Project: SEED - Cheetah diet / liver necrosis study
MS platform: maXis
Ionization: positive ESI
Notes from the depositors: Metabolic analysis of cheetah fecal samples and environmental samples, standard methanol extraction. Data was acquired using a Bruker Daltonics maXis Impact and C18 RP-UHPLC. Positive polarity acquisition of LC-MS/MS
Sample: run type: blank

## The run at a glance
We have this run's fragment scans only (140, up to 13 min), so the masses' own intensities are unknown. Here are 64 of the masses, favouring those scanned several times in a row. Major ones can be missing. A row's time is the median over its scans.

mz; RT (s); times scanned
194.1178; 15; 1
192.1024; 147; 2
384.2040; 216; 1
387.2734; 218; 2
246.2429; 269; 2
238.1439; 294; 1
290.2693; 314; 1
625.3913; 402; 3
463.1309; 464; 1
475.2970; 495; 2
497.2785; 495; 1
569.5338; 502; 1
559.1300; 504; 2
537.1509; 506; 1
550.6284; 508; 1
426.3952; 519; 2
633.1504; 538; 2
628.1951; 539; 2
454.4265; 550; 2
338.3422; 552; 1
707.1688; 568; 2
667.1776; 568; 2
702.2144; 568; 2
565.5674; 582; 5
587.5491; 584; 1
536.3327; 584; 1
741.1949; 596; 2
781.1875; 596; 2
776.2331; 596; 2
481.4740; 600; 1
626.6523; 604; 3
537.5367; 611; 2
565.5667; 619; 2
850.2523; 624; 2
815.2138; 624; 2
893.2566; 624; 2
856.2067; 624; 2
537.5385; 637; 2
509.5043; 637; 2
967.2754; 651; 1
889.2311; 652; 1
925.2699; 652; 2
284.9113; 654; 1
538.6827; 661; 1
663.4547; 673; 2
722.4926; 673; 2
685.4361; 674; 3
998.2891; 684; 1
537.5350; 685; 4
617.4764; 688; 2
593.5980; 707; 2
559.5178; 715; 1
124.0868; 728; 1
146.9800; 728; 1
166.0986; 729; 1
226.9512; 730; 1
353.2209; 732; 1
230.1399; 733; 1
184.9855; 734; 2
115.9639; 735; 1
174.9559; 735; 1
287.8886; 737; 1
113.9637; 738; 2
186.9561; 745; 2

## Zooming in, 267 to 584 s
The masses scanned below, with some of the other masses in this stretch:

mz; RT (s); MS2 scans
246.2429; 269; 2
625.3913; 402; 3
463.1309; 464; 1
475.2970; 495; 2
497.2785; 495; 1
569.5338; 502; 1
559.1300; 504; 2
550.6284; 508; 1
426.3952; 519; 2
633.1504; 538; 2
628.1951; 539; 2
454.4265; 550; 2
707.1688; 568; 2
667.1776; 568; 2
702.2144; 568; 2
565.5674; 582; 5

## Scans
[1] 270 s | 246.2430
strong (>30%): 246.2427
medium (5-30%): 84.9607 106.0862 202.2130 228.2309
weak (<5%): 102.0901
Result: The ion is C14H32NO2+.

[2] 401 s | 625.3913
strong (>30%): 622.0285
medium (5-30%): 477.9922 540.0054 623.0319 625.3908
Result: Ion formula probably C34H57O10+. The call may need more than this one scan. Much of the strong signal is not assigned to this ion.

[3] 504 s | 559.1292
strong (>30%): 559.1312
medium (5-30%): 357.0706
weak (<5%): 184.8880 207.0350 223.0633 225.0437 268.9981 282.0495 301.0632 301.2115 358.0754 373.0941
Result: Likely siloxane background ion. This scan alone may not settle the call. Confidence 0.85.

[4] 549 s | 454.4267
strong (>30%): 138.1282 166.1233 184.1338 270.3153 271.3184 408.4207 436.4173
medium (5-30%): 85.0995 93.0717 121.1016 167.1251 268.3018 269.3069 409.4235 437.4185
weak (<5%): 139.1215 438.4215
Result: [M+H]+ of C28H55NO3; a weak lead is 10-(octadecylamino)-10-oxodecanoic acid, CCCCCCCCCCCCCCCCCCNC(=O)CCCCCCCCC(=O)O or something close to it. Confidence 0.69.
Fragment ions:
- 121.1016: C9H13+
- 138.1282: C9H16N+
- 166.1233: C10H16NO+
- 184.1338: C10H18NO2+
- 270.3153: C18H40N+ (loss of C10H16O3)
- 408.4207: C27H54NO+ (loss of CH2O2)
- 436.4173: C28H54NO2+ (loss of H2O)

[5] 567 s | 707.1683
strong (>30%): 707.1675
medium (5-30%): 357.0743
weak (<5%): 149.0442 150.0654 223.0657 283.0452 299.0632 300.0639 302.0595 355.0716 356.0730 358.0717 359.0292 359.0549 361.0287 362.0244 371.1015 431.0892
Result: Likely siloxane background ion. This scan alone may not settle the call. Confidence 0.93.

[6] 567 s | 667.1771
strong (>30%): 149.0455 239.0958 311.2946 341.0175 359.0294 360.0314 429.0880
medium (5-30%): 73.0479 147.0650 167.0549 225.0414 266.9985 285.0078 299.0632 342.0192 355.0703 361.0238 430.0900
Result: Likely siloxane background ion. Confidence 0.95.

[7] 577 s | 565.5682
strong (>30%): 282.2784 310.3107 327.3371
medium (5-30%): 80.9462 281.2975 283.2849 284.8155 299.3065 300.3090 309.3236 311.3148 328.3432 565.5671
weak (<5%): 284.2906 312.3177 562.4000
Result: Ion formula probably C36H73N2O2+. The call may need more than this one scan. Confidence 0.81.
Candidates for C36H72N2O2 [M+H]+, with the chance of each:
- N-[2-(hexadecanoylamino)ethyl]octadecanamide, CCCCCCCCCCCCCCCCCC(=O)NCCNC(=O)CCCCCCCCCCCCCCC, p=0.11
- CCCCCCCCCCCCCCCC(=O)NCCN(CC)C(=O)CCCCCCCCCCCCCCC (in silico), p=0.05
- something else, p=0.84
Fragment ions:
- 282.2784: C18H36NO+
- 299.3065: C18H39N2O+
- 310.3107: C20H40NO+
- 327.3371: C20H43N2O+
- 565.5671: C36H73N2O2+ (precursor)

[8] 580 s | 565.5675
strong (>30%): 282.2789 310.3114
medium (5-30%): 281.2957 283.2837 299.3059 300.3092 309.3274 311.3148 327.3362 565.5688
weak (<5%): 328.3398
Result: Likely N-[2-(hexadecanoylamino)ethyl]octadecanamide, CCCCCCCCCCCCCCCCCC(=O)NCCNC(=O)CCCCCCCCCCCCCCC or a close isomer (C36H72N2O2, [M+H]+). Confidence 0.73.
Fragment ions:
- 281.2957: C18H37N2+
- 282.2789: C18H36NO+
- 299.3059: C18H39N2O+
- 309.3274: C20H41N2+
- 310.3114: C20H40NO+
- 327.3362: C20H43N2O+
- 565.5688: C36H73N2O2+ (precursor)

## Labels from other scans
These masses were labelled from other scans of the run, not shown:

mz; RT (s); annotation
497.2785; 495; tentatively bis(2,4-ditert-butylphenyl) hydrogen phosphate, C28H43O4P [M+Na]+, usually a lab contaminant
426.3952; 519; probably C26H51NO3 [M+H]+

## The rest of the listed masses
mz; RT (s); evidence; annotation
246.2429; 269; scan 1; probably C14H32NO2+
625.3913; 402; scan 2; tentatively C34H57O10+ (the spectrum may be mixed)
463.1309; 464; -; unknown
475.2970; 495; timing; probably [M+H]+ of the molecule that gives 497.2785 (C28H43O4P), usually a lab contaminant
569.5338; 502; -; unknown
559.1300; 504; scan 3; probably a siloxane background ion
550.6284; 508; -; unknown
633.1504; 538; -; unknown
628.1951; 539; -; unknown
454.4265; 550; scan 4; tentatively 10-(octadecylamino)-10-oxodecanoic acid or an isomer, C28H55NO3 [M+H]+, usually a lab contaminant
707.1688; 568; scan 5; probably a siloxane background ion
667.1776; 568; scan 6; probably a siloxane background ion
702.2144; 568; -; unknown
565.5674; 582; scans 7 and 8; likely N-[2-(hexadecanoylamino)ethyl]octadecanamide or an isomer, C36H72N2O2 [M+H]+, usually a lab contaminant

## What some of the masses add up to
- At 495 s, 2 masses probably come from one molecule, tentatively bis(2,4-ditert-butylphenyl) hydrogen phosphate (C28H43O4P), usually a lab contaminant: 497.2785 [M+Na]+ and 475.2970 [M+H]+.